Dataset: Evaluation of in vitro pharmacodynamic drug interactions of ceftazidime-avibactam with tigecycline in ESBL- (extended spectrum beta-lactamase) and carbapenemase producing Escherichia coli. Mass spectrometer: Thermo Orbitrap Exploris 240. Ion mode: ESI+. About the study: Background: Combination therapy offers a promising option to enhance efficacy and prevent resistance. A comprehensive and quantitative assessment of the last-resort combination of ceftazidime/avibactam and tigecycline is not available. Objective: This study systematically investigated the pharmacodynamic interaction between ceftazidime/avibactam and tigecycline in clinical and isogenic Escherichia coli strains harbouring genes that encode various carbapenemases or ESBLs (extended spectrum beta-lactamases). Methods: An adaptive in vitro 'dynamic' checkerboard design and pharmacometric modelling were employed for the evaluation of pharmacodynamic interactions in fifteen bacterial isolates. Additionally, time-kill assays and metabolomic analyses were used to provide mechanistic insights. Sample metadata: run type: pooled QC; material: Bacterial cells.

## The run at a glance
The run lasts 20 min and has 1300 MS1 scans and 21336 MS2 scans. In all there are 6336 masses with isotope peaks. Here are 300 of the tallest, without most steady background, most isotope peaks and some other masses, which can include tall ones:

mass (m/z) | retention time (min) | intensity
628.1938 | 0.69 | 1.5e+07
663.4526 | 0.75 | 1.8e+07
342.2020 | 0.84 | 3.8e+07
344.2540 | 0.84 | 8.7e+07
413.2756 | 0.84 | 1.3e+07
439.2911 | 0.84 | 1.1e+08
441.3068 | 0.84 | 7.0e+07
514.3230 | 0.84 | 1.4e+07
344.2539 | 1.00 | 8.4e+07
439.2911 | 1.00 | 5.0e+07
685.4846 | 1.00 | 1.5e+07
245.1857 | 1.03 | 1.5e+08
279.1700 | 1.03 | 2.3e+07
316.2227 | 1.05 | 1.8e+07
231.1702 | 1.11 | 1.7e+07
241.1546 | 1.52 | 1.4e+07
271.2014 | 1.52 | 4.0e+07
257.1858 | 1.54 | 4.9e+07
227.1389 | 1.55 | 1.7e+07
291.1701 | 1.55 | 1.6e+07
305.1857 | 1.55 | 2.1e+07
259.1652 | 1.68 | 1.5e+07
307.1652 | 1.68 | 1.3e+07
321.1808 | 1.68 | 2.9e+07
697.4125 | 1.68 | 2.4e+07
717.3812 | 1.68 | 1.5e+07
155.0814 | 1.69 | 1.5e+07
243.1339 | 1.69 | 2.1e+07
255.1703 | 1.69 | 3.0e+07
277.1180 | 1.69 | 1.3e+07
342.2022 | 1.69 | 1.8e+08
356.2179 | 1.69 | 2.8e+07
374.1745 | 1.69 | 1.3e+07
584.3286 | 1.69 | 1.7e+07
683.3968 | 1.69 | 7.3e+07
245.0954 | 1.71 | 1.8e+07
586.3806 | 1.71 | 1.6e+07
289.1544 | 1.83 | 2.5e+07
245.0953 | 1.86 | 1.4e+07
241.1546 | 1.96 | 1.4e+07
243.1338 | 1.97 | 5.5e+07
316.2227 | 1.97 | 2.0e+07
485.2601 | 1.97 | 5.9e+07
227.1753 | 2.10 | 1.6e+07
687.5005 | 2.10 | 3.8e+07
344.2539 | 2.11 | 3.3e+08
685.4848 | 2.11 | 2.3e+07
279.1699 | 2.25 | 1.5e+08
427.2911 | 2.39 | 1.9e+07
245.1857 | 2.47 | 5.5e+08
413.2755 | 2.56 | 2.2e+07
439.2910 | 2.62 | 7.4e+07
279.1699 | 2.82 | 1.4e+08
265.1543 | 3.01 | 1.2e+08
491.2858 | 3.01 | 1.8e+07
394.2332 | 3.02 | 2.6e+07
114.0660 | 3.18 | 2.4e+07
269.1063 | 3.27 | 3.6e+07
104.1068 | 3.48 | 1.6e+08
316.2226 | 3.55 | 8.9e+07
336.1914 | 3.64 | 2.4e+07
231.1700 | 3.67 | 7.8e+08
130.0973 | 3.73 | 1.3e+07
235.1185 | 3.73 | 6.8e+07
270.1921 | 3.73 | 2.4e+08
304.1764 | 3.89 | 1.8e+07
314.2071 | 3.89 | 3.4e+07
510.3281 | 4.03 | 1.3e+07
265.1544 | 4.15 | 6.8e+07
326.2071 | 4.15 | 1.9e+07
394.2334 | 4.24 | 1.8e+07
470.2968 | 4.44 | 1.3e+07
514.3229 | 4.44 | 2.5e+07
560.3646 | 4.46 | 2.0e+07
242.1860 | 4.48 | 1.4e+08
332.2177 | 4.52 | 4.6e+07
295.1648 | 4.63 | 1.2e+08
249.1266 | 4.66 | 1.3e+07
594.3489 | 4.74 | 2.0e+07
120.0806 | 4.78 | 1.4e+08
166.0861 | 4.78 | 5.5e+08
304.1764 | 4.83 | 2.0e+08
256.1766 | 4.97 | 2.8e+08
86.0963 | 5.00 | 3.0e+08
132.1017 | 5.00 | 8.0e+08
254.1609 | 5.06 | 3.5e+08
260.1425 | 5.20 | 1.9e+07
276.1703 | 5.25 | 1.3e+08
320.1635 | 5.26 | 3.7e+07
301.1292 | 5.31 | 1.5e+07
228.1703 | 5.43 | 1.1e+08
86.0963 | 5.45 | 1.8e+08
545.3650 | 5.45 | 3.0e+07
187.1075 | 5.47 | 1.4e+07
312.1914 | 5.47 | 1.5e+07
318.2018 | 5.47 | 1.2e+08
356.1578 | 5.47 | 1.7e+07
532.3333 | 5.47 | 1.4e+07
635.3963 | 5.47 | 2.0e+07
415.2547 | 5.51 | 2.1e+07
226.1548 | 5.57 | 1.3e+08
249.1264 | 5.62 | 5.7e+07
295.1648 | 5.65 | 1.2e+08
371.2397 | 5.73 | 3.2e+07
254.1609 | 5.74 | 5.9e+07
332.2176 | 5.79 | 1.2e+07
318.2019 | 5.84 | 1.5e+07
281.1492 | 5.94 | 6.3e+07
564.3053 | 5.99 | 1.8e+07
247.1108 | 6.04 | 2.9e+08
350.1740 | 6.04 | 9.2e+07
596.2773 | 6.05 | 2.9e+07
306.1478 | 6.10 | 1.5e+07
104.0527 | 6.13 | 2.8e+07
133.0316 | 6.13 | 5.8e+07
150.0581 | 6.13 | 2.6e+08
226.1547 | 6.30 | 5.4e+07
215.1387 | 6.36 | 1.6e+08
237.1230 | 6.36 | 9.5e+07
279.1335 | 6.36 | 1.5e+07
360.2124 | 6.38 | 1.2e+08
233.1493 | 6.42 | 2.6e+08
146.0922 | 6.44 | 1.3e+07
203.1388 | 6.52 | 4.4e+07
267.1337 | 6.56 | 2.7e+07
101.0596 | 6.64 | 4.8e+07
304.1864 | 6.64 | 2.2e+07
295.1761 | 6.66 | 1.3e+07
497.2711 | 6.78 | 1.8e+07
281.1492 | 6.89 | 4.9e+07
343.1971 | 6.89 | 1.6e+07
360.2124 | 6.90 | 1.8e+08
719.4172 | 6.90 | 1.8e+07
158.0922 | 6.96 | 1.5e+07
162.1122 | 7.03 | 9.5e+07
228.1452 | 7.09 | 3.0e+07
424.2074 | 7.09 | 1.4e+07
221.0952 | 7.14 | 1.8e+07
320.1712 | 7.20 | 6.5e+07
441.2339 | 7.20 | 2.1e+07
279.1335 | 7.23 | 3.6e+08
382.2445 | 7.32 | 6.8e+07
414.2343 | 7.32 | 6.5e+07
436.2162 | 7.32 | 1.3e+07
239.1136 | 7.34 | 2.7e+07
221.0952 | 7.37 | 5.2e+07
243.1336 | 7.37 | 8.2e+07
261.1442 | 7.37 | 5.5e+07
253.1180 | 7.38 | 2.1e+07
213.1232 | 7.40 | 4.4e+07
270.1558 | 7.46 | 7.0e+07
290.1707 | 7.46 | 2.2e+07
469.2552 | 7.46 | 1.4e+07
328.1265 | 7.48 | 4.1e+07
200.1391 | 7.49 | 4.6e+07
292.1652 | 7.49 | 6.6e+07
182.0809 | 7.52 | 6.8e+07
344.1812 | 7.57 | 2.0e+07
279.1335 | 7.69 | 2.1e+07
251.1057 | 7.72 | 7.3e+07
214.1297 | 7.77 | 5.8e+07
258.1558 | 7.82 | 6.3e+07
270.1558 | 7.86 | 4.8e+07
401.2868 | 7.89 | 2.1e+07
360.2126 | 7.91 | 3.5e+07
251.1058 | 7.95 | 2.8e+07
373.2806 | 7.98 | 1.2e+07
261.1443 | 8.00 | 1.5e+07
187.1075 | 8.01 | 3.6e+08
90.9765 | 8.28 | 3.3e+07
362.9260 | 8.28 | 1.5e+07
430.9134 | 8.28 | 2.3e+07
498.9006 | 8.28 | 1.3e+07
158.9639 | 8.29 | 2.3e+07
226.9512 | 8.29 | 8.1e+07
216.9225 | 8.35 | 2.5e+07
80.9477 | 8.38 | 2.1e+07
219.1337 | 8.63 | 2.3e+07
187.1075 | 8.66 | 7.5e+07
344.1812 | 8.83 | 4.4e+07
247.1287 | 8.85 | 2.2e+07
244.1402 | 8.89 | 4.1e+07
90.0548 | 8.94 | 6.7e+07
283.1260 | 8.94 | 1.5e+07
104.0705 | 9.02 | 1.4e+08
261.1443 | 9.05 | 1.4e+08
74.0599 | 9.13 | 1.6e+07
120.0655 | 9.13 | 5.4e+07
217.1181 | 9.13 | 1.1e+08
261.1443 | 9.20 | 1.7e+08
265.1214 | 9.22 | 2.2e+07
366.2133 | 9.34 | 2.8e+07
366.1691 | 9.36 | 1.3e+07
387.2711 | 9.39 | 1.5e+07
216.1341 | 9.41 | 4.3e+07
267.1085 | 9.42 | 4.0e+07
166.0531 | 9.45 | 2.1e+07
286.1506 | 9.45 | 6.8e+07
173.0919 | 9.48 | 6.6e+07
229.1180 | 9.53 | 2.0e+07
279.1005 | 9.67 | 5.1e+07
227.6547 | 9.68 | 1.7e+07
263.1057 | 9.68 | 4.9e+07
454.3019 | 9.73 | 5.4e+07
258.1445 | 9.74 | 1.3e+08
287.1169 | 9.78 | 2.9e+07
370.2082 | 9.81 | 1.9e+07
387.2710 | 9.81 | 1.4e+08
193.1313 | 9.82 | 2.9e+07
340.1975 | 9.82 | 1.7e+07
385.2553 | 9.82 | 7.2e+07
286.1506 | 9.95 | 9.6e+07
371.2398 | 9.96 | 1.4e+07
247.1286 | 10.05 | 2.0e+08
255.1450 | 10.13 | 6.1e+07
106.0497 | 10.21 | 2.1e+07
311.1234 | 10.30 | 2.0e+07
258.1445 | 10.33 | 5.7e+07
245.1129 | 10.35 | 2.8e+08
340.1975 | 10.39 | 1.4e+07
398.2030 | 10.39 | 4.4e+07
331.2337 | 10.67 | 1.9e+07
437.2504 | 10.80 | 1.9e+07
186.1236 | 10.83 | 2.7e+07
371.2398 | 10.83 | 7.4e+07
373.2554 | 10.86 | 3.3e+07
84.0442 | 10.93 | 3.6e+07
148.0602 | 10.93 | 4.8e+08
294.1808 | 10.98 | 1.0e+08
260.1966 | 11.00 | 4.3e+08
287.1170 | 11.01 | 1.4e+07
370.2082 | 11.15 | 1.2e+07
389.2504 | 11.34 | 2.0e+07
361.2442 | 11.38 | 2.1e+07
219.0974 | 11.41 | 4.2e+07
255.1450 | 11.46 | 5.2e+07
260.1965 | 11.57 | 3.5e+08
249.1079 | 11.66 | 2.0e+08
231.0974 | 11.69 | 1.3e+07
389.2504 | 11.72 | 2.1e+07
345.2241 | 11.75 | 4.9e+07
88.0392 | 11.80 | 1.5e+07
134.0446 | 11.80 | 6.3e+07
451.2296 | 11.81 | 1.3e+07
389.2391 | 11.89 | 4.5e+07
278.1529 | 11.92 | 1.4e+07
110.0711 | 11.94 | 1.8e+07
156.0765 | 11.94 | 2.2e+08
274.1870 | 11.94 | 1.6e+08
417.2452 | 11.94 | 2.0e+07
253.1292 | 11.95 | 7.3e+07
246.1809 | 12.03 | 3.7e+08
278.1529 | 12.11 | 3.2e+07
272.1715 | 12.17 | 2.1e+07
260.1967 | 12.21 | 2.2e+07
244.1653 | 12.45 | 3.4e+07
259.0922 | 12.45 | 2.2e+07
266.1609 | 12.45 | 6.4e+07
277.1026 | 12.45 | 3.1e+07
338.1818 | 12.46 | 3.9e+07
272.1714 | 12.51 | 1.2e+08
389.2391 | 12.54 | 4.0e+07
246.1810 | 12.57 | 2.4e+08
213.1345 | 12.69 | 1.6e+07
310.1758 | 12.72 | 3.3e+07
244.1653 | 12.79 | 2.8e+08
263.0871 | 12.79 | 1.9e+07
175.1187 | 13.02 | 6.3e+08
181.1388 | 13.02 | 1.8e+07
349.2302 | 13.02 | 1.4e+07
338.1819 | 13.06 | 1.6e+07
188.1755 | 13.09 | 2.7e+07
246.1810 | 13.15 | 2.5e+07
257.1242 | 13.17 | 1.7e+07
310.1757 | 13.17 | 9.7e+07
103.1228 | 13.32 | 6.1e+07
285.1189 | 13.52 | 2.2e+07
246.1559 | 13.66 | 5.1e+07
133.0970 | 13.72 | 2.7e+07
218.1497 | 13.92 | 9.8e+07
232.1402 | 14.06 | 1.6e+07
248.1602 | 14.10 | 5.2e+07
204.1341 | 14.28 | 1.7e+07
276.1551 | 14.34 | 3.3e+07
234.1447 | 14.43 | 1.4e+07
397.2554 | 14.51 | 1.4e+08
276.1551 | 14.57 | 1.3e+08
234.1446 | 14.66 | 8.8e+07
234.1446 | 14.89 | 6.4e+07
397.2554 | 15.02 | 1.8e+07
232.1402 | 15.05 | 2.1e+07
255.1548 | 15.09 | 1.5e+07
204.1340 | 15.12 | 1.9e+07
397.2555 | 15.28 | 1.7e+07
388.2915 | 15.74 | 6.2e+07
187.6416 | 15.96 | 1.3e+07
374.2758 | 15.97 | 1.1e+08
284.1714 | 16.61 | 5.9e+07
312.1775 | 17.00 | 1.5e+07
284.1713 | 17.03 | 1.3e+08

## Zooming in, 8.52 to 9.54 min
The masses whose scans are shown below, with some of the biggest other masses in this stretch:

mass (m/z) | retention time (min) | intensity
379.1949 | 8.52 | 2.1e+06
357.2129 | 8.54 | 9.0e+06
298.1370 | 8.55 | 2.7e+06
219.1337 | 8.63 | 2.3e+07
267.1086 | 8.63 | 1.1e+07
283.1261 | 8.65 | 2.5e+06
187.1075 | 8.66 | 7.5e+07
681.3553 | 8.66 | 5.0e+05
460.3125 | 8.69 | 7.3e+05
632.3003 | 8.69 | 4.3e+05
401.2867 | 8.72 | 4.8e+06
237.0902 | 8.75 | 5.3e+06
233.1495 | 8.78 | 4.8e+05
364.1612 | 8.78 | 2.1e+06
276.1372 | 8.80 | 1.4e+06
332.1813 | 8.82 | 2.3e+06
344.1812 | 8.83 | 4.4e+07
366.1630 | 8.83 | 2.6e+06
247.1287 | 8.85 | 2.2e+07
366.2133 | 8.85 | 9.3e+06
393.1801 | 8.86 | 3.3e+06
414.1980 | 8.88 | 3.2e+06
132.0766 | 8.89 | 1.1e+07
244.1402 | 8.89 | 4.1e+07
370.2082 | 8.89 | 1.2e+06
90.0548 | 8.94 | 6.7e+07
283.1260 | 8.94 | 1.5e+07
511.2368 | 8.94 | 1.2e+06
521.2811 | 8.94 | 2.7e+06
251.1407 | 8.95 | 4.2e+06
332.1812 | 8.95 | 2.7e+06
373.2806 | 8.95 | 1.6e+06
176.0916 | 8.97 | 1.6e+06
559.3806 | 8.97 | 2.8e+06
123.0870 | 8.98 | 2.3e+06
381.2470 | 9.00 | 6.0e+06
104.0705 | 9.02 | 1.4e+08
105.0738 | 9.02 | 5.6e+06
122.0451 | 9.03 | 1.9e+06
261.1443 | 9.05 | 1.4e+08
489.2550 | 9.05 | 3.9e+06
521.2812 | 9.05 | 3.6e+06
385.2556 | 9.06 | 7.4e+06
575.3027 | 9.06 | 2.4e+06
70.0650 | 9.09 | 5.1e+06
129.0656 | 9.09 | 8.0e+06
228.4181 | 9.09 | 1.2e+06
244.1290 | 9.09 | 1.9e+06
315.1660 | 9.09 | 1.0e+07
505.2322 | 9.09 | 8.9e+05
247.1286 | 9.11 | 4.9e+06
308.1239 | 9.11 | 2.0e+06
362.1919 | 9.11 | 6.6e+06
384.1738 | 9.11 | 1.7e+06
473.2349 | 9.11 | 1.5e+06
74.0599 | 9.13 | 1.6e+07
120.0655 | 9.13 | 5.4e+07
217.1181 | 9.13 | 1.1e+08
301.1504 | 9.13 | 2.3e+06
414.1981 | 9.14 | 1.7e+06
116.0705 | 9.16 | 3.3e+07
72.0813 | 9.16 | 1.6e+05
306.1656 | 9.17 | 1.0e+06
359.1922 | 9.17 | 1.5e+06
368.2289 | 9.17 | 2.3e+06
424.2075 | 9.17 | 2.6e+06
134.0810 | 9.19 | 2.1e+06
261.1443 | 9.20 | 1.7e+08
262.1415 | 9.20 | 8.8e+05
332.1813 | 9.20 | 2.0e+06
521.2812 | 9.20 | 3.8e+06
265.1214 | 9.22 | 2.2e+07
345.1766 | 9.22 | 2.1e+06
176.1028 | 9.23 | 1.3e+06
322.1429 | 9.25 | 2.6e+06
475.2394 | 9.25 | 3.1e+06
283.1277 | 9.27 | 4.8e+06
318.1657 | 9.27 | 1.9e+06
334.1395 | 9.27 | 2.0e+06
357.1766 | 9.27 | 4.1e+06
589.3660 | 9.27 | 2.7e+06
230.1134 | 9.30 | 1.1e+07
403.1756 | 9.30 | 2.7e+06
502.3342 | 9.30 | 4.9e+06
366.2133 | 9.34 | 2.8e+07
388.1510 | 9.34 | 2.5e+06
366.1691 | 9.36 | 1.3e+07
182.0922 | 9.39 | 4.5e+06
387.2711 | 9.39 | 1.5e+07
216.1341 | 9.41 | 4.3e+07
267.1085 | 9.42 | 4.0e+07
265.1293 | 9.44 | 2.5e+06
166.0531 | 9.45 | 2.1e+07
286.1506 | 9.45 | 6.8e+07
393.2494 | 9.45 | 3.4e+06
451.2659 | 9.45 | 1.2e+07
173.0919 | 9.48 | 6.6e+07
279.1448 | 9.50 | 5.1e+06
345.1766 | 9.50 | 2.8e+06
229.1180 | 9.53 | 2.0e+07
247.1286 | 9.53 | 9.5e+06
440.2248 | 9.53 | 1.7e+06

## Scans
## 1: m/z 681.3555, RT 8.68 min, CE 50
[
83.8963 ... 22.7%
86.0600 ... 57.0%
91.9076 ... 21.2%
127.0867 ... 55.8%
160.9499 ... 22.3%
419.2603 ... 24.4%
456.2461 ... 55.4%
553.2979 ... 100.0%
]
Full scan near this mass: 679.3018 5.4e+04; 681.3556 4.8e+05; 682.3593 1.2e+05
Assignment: C30H49N8O10+; most likely C30H48N8O10 as [M+H]+. No structure assigned. Another ion of the same compound would help confirm this.

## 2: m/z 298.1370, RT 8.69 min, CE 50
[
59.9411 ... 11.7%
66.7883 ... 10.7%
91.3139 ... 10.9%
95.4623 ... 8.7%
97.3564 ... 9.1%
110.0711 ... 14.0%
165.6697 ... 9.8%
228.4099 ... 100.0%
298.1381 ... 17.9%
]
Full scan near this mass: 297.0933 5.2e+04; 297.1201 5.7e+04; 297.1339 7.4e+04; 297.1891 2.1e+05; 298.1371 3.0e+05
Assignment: Ion formula C11H21N3NaO5+; adduct and structure open. A better scan would help confirm this. Much of the strong signal is not assigned to this ion.

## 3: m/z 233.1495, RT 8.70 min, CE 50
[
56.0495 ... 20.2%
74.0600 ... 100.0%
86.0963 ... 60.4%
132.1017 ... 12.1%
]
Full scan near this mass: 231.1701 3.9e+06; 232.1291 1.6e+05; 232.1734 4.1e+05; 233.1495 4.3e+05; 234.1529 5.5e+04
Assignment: Assigned product ions: 86.0963 C5H12N+, 74.0600 C3H8NO+. C10H21N2O4+; most likely C10H20N2O4 as [M+H]+. No structure assigned.

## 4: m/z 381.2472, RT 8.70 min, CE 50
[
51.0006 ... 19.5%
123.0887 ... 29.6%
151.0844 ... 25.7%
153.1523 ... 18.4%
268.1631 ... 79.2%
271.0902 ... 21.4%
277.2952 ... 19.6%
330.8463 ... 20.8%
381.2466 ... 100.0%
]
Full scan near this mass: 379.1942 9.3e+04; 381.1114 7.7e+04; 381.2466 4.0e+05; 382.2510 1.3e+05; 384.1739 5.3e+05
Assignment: C17H34N4NaO4+; most likely C17H34N4O4 as [M+Na]+. No structure assigned. A better scan would help confirm this.

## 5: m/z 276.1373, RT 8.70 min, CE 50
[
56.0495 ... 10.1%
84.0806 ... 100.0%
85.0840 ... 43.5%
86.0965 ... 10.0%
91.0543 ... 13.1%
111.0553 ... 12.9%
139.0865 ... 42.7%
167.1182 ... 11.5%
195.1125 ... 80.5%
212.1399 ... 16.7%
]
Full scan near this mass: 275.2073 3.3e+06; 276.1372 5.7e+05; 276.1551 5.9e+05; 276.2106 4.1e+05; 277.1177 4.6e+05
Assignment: Small ions: 167.1182 C9H15N2O+, 139.0865 C7H11N2O+, 111.0553 C5H7N2O+, 91.0543 C7H7+, 84.0806 C5H10N+. Possible markers: 84.0806 (lysine or pipecolate immonium). The spectrum may be mixed.

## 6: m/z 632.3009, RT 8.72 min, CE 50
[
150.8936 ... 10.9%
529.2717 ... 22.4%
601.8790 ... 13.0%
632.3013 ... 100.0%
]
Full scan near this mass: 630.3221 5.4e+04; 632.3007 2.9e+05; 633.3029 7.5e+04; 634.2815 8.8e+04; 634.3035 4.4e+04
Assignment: Ion formula C27H43N7NaO9+; adduct and structure open. Another ion of the same compound would help confirm this.

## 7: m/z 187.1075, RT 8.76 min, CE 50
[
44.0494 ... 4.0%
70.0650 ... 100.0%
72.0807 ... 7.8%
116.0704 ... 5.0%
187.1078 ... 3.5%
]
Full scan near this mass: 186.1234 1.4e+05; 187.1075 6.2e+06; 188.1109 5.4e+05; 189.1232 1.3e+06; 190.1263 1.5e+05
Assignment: Fragments: 72.0807 C4H10N+, 70.0650 C4H8N+. [M+H]+ of C8H14N2O3; a weak lead is Alanyl-proline, CC(N)C(=O)N1CCCC1C(=O)O or something close to it.

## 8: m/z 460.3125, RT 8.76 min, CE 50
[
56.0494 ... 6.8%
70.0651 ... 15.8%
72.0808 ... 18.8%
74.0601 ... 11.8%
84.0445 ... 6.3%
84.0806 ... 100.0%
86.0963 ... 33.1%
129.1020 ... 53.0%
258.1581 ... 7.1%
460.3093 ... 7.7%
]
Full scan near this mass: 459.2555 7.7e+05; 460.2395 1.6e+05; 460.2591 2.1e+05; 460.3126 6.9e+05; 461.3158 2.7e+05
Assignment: Peaks explained: 129.1020 C6H13N2O+, 86.0963 C5H12N+, 84.0806 C5H10N+, 74.0601 C3H8NO+, 72.0808 C4H10N+, 70.0651 C4H8N+. C21H42N5O6+; most likely C21H41N5O6 as [M+H]+. No structure assigned.
Possible structures for C21H41N5O6 [M+H]+ (probability):
  0.08 CC(C)CC(NC(=O)C(NC(=O)C(N)CCCCN)C(C)C)C(=O)NC(C(=O)O)C(C)O (in silico)
  0.03 CCC(C)C(NC(=O)C(NC(=O)C(N)CCCCN)C(C)C)C(=O)NC(C(=O)O)C(C)O (in silico)
  0.89 something else

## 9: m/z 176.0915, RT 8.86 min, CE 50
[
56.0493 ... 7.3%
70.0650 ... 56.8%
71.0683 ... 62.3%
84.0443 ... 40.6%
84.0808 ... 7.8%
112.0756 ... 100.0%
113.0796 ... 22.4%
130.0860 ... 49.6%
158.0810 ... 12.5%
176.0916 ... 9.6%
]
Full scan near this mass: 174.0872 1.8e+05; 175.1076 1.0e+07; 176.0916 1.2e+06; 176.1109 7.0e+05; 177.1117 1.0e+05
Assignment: Tentatively 2-(ethylamino)pentanedioic acid, CCNC(CCC(=O)O)C(=O)O (C7H13NO4, [M+H]+).
Possible structures for C7H13NO4 [M+H]+ (probability):
  0.51 2-(ethylamino)pentanedioic acid, CCNC(CCC(=O)O)C(=O)O
  0.49 something else

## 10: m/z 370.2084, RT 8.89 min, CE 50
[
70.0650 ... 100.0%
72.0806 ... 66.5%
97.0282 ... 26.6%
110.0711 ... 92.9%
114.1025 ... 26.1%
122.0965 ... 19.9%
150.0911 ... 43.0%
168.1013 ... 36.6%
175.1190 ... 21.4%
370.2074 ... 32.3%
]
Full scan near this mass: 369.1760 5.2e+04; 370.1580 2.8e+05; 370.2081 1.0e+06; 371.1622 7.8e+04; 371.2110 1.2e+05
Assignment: Fragment formulas: 168.1013 C9H14NO2+, 150.0911 C9H12NO+, 110.0711 C5H8N3+, 97.0282 C5H5O2+, 72.0806 C4H10N+, 70.0650 C4H8N+. Tentative composition C16H28N5O5+.

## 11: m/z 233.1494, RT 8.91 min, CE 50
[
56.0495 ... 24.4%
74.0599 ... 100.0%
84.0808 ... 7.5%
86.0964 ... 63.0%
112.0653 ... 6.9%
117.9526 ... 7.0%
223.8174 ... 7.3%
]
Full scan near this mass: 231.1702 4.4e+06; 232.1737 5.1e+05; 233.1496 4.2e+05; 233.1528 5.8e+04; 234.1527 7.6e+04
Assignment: Fragment formulas: 86.0964 C5H12N+, 84.0808 C5H10N+, 74.0599 C3H8NO+, 56.0495 C3H6N+. C10H21N2O4+; most likely C10H20N2O4 as [M+H]+. No structure assigned.

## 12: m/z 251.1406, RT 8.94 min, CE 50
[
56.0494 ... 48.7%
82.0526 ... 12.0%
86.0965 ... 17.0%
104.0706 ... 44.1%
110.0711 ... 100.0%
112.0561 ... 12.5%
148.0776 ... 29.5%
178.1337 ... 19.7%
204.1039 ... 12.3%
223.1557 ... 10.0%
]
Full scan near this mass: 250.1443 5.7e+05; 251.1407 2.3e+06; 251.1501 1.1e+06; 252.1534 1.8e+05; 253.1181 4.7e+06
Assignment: Small ions: 104.0706 C4H10NO2+, 86.0965 C5H12N+, 56.0494 C3H6N+. Possible markers: 86.0965 (leucine or isoleucine immonium).

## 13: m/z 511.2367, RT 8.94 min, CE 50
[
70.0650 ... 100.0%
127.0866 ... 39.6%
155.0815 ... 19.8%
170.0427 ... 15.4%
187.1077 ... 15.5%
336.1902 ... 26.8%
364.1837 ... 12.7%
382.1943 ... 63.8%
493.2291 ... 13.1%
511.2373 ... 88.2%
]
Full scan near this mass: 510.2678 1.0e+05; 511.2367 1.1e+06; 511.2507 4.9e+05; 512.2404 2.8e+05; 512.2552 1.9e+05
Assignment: Assigned product ions: 382.1943 C16H29N3NaO6+, 127.0866 C6H11N2O+, 70.0650 C4H8N+. C21H36N4NaO9+; most likely C21H36N4O9 as [M+Na]+. No structure assigned.

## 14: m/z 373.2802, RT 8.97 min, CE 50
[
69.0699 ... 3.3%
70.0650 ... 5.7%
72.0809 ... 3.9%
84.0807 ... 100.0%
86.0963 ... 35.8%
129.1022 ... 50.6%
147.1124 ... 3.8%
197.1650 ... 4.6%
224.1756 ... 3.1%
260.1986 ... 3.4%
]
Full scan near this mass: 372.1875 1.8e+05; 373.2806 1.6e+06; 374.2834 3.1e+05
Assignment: Fragment formulas: 129.1022 C6H13N2O+, 86.0963 C5H12N+, 84.0807 C5H10N+. [M+H]+ of C18H36N4O4; a weak lead is Leu-Lys-Leu, CC(C)CC(N)C(=O)NC(CCCCN)C(=O)NC(CC(C)C)C(=O)O or something close to it.

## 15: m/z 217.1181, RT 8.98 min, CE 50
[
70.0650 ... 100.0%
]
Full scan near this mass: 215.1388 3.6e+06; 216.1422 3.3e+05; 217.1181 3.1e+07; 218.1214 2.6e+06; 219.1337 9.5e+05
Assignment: C9H17N2O4+; most likely C9H16N2O4 as [M+H]+. No structure assigned. A better scan would help confirm this.
Possible structures for C9H16N2O4 [M+H]+ (probability):
  0.40 prolylthreonine, CC(O)C(NC(=O)C1CCCN1)C(=O)O
  0.60 something else

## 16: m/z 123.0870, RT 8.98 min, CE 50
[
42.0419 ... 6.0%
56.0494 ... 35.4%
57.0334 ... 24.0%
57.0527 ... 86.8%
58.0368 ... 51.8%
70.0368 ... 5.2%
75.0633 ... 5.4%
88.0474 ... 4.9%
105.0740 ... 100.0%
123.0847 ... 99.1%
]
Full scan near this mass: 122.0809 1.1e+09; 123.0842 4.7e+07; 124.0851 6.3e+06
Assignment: Not annotated.

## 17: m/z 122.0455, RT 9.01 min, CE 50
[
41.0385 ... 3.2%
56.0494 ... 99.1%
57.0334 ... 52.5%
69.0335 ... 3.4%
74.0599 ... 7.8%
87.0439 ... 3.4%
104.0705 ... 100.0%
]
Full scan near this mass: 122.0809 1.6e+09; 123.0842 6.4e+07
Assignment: Small ions: 74.0599 C3H8NO+, 57.0334 C3H5O+, 56.0494 C3H6N+. The spectrum may be mixed.

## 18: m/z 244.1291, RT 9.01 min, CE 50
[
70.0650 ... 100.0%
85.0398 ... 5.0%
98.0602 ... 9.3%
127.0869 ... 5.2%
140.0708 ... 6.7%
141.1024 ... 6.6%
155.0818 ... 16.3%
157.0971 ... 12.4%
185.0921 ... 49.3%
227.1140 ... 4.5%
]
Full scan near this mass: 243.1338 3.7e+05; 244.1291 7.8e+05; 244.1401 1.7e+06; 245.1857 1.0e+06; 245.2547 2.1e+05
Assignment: Assigned ions: 185.0921 C8H13N2O3+, 157.0971 C7H13N2O2+, 155.0818 C7H11N2O2+, 70.0650 C4H8N+. Tentative composition C10H18N3O4+. The spectrum may be mixed.

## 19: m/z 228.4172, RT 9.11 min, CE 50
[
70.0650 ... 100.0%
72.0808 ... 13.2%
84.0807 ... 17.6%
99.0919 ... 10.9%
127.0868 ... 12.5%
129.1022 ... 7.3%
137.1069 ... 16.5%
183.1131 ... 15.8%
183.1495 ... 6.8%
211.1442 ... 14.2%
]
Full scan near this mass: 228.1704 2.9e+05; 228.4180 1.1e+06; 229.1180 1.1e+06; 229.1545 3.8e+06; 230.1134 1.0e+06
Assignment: No annotation.

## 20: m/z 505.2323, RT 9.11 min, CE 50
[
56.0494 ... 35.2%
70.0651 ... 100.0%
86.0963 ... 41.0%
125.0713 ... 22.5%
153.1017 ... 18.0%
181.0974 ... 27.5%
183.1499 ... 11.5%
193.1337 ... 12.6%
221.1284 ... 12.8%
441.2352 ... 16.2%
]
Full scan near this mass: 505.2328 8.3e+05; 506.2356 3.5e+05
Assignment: Peaks explained: 181.0974 C9H13N2O2+, 153.1017 C8H13N2O+, 125.0713 C6H9N2O+, 86.0963 C5H12N+, 70.0651 C4H8N+, 56.0494 C3H6N+. Tentative composition C21H37N4O8S+.

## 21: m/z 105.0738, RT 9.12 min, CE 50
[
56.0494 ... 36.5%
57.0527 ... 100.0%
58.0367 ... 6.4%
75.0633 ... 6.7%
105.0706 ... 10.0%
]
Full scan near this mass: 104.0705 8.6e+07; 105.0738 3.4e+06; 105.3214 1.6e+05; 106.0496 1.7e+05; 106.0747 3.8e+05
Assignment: Ion formula C4H10NO2+; adduct and structure open. The selected precursor is its M+1 isotope peak.

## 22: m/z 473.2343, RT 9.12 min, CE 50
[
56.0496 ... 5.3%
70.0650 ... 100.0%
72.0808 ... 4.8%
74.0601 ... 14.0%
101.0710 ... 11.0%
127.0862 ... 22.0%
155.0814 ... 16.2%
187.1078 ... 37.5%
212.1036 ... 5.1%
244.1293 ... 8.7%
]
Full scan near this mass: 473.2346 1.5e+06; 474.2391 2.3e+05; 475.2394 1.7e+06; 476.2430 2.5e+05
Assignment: Assigned product ions: 187.1078 C8H15N2O3+, 70.0650 C4H8N+. Tentative composition C19H33N6O8+.

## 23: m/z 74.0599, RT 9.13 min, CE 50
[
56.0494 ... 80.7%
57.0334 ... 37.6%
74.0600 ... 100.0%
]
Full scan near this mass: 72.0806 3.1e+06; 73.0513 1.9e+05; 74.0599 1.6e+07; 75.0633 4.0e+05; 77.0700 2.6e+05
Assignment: Assigned product ions: 57.0334 C3H5O+, 56.0494 C3H6N+. C3H8NO+; most likely C3H7NO as [M+H]+. No structure assigned.
Possible structures for C3H7NO [M+H]+ (probability):
  0.23 Aminoacetone, CC(=O)CN
  0.77 something else

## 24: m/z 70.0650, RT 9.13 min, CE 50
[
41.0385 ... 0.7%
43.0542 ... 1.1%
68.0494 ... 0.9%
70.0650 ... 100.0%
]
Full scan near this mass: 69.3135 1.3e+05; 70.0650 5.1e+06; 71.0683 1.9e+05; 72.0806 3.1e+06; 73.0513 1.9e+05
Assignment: Assigned product ions: 43.0542 C3H7+, 41.0385 C3H5+. Ion formula C4H8N+; adduct and structure open. Possibly formed in the source.

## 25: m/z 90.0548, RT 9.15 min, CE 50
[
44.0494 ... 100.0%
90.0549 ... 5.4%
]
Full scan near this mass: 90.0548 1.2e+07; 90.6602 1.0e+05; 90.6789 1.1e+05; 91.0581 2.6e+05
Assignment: C3H8NO2+; most likely C3H7NO2 as [M+H]+. No structure assigned. A better scan would help confirm this.
Possible structures for C3H7NO2 [M+H]+ (probability):
  0.46 Alanine, CC(N)C(=O)O
  0.12 Sarcosine, CNCC(=O)O
  0.42 something else

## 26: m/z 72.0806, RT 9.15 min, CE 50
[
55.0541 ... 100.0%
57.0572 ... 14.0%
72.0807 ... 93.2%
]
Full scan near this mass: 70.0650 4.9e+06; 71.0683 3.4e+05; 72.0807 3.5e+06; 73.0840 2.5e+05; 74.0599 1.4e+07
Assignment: Ion formula C4H10N+; adduct and structure open. Possibly formed in the source.

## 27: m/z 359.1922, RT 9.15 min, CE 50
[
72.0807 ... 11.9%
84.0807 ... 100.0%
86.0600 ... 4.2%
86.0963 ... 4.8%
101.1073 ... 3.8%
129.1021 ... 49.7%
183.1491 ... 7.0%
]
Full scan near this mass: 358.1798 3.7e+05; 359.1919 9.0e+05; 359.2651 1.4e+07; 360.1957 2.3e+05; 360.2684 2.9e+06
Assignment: Assigned product ions: 129.1021 C6H13N2O+, 84.0807 C5H10N+. C15H27N4O6+; most likely C15H26N4O6 as [M+H]+. No structure assigned. The spectrum may be mixed.

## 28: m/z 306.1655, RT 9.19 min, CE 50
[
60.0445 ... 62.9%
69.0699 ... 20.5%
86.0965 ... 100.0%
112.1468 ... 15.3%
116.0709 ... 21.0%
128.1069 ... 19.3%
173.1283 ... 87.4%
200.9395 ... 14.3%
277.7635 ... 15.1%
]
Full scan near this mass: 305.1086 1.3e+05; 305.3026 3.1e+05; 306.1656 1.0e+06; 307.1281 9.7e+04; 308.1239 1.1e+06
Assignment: Assigned product ions: 173.1283 C8H17N2O2+, 128.1069 C7H14NO+, 116.0709 C5H10NO2+, 86.0965 C5H12N+, 69.0699 C5H9+, 60.0445 C2H6NO+. C12H24N3O6+; most likely C12H23N3O6 as [M+H]+. No structure assigned.
Possible structures for C12H23N3O6 [M+H]+ (probability):
  0.12 Ser-Leu-Ser, CC(C)CC(NC(=O)C(N)CO)C(=O)NC(CO)C(=O)O
  0.88 something else

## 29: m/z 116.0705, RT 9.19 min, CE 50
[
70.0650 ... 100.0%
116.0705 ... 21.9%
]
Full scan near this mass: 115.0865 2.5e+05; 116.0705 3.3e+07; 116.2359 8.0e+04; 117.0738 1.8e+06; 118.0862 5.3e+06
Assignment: C5H10NO2+; most likely C5H9NO2 as [M+H]+. No structure assigned. A better scan would help confirm this.
Possible structures for C5H9NO2 [M+H]+ (probability):
  0.33 Proline, O=C(O)C1CCCN1
  0.67 something else

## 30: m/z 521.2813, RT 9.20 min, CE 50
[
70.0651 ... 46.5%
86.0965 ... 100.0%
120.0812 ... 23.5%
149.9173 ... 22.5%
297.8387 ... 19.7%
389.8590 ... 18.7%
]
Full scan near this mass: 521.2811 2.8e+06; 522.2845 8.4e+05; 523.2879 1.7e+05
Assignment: [2M+H]+ of C11H20N2O5; a weak lead is Leu-Glu, CC(C)CC(N)C(=O)NC(CCC(=O)O)C(=O)O or something close to it. Another ion of the same compound would help confirm this.

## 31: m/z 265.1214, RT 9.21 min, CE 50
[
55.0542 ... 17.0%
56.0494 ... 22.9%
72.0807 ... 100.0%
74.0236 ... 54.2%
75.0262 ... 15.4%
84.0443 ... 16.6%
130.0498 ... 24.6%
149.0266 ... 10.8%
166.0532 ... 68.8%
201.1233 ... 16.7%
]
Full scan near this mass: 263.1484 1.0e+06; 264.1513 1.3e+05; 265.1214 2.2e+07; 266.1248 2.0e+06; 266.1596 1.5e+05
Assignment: Assigned product ions: 166.0532 C5H12NO3S+, 74.0236 C2H4NO2+, 72.0807 C4H10N+. [M+H]+ of C10H20N2O4S; a weak lead is CC(C)C(N)C(=O)NC(CC[S+](C)[O-])C(=O)O or something close to it.

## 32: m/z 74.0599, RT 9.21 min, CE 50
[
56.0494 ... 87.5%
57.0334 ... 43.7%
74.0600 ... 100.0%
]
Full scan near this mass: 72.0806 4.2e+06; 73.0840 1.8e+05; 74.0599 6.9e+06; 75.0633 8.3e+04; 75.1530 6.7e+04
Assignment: Fragments: 57.0334 C3H5O+, 56.0494 C3H6N+. C3H8NO+; most likely C3H7NO as [M+H]+. No structure assigned.
Possible structures for C3H7NO [M+H]+ (probability):
  0.23 Aminoacetone, CC(=O)CN
  0.77 something else

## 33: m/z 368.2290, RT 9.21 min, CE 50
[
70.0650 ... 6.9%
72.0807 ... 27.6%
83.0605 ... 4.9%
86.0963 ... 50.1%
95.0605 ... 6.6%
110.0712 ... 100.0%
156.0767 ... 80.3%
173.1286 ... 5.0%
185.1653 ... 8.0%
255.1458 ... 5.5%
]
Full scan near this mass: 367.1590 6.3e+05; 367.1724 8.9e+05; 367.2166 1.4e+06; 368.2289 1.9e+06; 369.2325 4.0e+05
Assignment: Peaks explained: 156.0767 C6H10N3O2+, 110.0712 C5H8N3+, 86.0963 C5H12N+, 72.0807 C4H10N+. C17H30N5O4+; most likely C17H29N5O4 as [M+H]+. No structure assigned.

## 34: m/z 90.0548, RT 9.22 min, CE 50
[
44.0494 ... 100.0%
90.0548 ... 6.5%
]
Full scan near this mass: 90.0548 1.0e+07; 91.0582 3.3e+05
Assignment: C3H8NO2+; most likely C3H7NO2 as [M+H]+. No structure assigned. A better scan would help confirm this.
Possible structures for C3H7NO2 [M+H]+ (probability):
  0.46 Alanine, CC(N)C(=O)O
  0.12 Sarcosine, CNCC(=O)O
  0.42 something else

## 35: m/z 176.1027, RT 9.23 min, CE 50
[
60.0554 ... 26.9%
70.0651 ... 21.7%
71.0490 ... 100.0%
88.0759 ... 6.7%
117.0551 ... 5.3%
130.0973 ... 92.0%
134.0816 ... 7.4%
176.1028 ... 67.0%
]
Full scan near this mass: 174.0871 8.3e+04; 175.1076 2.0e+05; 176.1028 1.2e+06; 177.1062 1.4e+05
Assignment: Fragments: 134.0816 C5H12NO3+, 130.0973 C5H12N3O+, 71.0490 C4H7O+, 70.0651 C4H8N+. Tentatively 5-Guanidino-2-hydroxypentanoic acid, N=C(N)NCCCC(O)C(=O)O (C6H13N3O3, [M+H]+).
Possible structures for C6H13N3O3 [M+H]+ (probability):
  0.63 5-Guanidino-2-hydroxypentanoic acid, N=C(N)NCCCC(O)C(=O)O
  0.37 something else

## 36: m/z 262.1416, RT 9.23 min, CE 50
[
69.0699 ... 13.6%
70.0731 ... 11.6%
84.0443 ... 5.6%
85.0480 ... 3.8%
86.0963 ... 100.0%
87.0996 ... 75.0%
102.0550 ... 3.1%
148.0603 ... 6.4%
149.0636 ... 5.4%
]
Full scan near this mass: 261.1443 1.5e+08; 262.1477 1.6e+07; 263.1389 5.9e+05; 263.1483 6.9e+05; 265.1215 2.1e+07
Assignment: Small ions: 86.0963 C5H12N+, 84.0443 C4H6NO+, 69.0699 C5H9+. Possible markers: 86.0963 (leucine or isoleucine immonium). The spectrum may be mixed.

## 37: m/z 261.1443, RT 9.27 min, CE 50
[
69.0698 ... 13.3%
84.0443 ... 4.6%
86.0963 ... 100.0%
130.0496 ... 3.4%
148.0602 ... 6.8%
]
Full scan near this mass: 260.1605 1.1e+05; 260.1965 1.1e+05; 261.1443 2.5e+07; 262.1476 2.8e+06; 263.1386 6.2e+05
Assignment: Appears at about the same time as scan 30, and the two masses fit one molecule, C11H20N2O5, as [2M+H]+ there and [M+H]+ here. Tentative: Leu-Glu (C11H20N2O5, [M+H]+), CC(C)CC(N)C(=O)NC(CCC(=O)O)C(=O)O, or a close isomer. Ambiguous: Isoleucylglutamate (CCC(C)C(N)C(=O)NC(CCC(=O)O)C(=O)O) fits too.

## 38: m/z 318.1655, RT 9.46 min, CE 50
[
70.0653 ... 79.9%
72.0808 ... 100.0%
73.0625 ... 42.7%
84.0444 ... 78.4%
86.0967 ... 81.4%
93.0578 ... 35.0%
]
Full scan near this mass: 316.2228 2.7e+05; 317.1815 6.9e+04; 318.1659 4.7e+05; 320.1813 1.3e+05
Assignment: C13H24N3O6+; most likely C13H23N3O6 as [M+H]+. No structure assigned. A better scan would help confirm this.
Possible structures for C13H23N3O6 [M+H]+ (probability):
  0.13 Val-Ala-Glu, CC(NC(=O)C(N)C(C)C)C(=O)NC(CCC(=O)O)C(=O)O
  0.05 Ala-Val-Glu, CC(N)C(=O)NC(C(=O)NC(CCC(=O)O)C(=O)O)C(C)C
  0.82 something else

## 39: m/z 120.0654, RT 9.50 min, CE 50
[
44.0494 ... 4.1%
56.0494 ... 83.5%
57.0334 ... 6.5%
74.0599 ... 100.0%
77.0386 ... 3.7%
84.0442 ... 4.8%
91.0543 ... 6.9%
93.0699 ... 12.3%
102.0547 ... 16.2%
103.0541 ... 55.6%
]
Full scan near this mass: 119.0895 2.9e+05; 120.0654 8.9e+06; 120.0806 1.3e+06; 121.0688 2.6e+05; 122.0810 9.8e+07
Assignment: Fragments: 102.0547 C4H8NO2+, 84.0442 C4H6NO+, 74.0599 C3H8NO+, 57.0334 C3H5O+, 56.0494 C3H6N+, 44.0494 C2H6N+. Tentatively threonine, CC(O)C(N)C(=O)O (C4H9NO3, [M+H]+).
Possible structures for C4H9NO3 [M+H]+ (probability):
  0.58 threonine, CC(O)C(N)C(=O)O
  0.07 O=C(O)CNCCO
  0.35 something else

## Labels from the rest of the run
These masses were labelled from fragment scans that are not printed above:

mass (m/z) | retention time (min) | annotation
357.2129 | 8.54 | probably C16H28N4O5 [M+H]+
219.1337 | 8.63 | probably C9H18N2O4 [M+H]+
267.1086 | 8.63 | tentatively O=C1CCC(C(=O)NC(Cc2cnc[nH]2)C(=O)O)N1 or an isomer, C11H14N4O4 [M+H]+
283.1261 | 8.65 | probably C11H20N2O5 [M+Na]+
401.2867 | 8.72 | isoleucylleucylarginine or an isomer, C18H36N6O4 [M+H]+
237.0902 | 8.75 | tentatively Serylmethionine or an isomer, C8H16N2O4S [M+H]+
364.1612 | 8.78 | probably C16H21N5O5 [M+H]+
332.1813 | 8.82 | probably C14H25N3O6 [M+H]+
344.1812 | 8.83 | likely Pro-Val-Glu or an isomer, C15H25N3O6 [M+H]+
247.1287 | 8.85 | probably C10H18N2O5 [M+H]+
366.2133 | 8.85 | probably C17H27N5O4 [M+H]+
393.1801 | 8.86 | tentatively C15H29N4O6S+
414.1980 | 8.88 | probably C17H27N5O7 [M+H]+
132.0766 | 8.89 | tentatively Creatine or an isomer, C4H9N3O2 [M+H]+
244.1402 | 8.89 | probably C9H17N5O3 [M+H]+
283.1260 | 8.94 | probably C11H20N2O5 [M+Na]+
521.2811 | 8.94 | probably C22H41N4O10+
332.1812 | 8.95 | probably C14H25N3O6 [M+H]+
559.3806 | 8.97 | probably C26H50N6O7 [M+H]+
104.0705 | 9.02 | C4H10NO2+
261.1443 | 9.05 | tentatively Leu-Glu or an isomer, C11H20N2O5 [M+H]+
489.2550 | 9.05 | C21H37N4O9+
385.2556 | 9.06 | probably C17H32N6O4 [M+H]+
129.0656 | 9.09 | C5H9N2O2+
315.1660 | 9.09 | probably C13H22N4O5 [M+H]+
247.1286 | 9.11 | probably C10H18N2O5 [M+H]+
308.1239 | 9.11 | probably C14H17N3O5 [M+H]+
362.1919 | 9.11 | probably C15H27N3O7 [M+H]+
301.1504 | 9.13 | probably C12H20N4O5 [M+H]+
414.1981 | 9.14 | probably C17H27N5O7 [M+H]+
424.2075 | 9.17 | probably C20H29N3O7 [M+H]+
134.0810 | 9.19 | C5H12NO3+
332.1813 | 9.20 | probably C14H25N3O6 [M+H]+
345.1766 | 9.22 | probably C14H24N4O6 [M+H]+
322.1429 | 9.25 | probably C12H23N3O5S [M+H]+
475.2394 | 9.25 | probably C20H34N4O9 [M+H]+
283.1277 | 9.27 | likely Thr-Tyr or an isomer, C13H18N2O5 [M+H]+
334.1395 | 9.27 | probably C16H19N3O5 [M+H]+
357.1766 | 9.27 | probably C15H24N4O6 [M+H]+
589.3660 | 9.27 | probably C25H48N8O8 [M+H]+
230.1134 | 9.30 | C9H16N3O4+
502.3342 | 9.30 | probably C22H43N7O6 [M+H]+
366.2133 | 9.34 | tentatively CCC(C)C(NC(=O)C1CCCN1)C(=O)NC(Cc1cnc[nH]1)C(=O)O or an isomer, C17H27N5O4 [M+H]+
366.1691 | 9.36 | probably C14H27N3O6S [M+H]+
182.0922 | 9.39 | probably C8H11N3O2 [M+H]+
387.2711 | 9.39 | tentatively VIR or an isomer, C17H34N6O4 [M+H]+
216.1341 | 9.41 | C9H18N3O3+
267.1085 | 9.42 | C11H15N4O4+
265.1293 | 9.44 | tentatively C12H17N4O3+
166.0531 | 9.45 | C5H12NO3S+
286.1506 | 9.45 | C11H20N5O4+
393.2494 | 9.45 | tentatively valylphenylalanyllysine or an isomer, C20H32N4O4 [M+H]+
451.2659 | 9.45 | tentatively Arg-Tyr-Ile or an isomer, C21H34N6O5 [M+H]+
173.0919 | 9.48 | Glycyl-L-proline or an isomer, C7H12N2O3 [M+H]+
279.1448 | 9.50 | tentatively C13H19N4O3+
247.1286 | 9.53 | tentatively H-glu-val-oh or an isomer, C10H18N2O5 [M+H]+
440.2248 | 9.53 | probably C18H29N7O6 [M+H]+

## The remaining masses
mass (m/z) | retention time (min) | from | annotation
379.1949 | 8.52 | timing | probably [M+Na]+ of the molecule that gives 357.2129 (C16H28N4O5)
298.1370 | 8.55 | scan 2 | probably C11H21N3NaO5+ (the spectrum may be mixed)
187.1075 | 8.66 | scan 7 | tentatively Alanyl-proline or an isomer, C8H14N2O3 [M+H]+
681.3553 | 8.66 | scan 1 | probably C30H48N8O10 [M+H]+
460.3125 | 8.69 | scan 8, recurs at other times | probably C21H41N5O6 [M+H]+ (perhaps background, or a peak's tail)
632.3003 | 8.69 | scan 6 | probably C27H43N7NaO9+
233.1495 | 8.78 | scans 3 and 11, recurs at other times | probably C10H20N2O4 [M+H]+ (perhaps background, or a peak's tail)
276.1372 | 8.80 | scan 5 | unlabelled
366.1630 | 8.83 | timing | probably [M+Na]+ of the molecule that gives 344.1812 (likely Pro-Val-Glu or an isomer)
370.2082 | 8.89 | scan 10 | tentatively C16H28N5O5+
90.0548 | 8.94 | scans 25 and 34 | probably C3H7NO2 [M+H]+
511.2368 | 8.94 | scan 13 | probably C21H36N4O9 [M+Na]+
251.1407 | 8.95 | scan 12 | unlabelled
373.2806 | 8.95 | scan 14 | tentatively Leu-Lys-Leu or an isomer, C18H36N4O4 [M+H]+
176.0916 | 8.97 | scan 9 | tentatively 2-(ethylamino)pentanedioic acid, C7H13NO4 [M+H]+
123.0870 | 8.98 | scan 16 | unlabelled
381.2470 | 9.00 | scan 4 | probably C17H34N4O4 [M+Na]+
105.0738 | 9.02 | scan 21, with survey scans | probably an isotope peak of 104.0705
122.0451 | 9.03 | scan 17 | unlabelled
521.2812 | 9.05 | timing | probably [2M+H]+ of the molecule that gives 261.1443 (tentatively Leu-Glu or an isomer)
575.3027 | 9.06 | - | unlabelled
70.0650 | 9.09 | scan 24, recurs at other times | C4H8N+ (perhaps background, or a peak's tail)
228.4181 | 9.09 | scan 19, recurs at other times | unlabelled (perhaps background, or a peak's tail)
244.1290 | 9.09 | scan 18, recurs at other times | tentatively C10H18N3O4+ (the spectrum may be mixed) (perhaps background, or a peak's tail)
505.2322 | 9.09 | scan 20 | tentatively C21H37N4O8S+
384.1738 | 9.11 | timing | probably [M+Na]+ of the molecule that gives 362.1919 (C15H27N3O7)
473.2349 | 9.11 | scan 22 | tentatively C19H33N6O8+
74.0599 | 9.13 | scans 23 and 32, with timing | C3H8NO+, probably an in-source fragment of the molecule that gives 120.0655 (tentatively threonine)
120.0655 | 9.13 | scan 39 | tentatively threonine, C4H9NO3 [M+H]+
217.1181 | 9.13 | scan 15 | probably C9H16N2O4 [M+H]+
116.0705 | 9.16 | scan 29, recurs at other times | probably C5H9NO2 [M+H]+ (perhaps background, or a peak's tail)
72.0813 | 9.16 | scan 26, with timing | C4H10N+, probably an in-source fragment of the molecule that gives 265.1214 (tentatively CC(C)C(N)C(=O)NC(CC[S+](C)[O-])C(=O)O or an isomer)
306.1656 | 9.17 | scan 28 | probably C12H23N3O6 [M+H]+
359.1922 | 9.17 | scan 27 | probably C15H26N4O6 [M+H]+ (the spectrum may be mixed)
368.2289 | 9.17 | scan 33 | probably C17H29N5O4 [M+H]+
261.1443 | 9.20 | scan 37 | tentatively Leu-Glu or an isomer, C11H20N2O5 [M+H]+
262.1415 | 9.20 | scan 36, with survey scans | probably an isotope peak of 261.1443
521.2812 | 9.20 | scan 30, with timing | probably [2M+H]+ of the molecule that gives 261.1443 (tentatively Leu-Glu or an isomer)
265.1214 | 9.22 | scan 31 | tentatively CC(C)C(N)C(=O)NC(CC[S+](C)[O-])C(=O)O or an isomer, C10H20N2O4S [M+H]+
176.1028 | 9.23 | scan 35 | tentatively 5-Guanidino-2-hydroxypentanoic acid, C6H13N3O3 [M+H]+
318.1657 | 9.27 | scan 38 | probably C13H23N3O6 [M+H]+
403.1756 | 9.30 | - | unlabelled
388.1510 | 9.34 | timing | probably [M+Na]+ of the molecule that gives 366.1691 (C14H27N3O6S)
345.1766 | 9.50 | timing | probably [2M+H]+ of the molecule that gives 173.0919 (Glycyl-L-proline or an isomer)
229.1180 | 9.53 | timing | probably [M+H-H2O]+ of the molecule that gives 247.1286 (tentatively H-glu-val-oh or an isomer)

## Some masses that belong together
- At 8.54 min, 2 masses probably come from one molecule, C16H28N4O5: 357.2129 [M+H]+ and 379.1949 [M+Na]+.
- At 8.83 min, 2 masses probably come from one molecule, likely Pro-Val-Glu or an isomer (C15H25N3O6): 344.1812 [M+H]+ and 366.1630 [M+Na]+.
- At 9.05 min, 2 masses probably come from one molecule, tentatively Leu-Glu or an isomer (C11H20N2O5): 261.1443 [M+H]+ and 521.2812 [2M+H]+.
- At 9.11 min, 2 masses probably come from one molecule, C15H27N3O7: 362.1919 [M+H]+ and 384.1738 [M+Na]+.
- At 9.13 min, 2 masses probably come from one molecule, tentatively threonine (C4H9NO3): 120.0655 [M+H]+ and 74.0599 fragment.
- At 9.20 min, 2 masses probably come from one molecule, tentatively Leu-Glu or an isomer (C11H20N2O5): 261.1443 [M+H]+ and 521.2812 [2M+H]+.
- At 9.22 min, 2 masses probably come from one molecule, tentatively CC(C)C(N)C(=O)NC(CC[S+](C)[O-])C(=O)O or an isomer (C10H20N2O4S): 265.1214 [M+H]+ and 72.0813 fragment.
- At 9.36 min, 2 masses probably come from one molecule, C14H27N3O6S: 366.1691 [M+H]+ and 388.1510 [M+Na]+.
- At 9.48 min, 2 masses probably come from one molecule, Glycyl-L-proline or an isomer (C7H12N2O3): 173.0919 [M+H]+ and 345.1766 [2M+H]+.
- At 9.53 min, 2 masses probably come from one molecule, tentatively H-glu-val-oh or an isomer (C10H18N2O5): 247.1286 [M+H]+ and 229.1180 [M+H-H2O]+.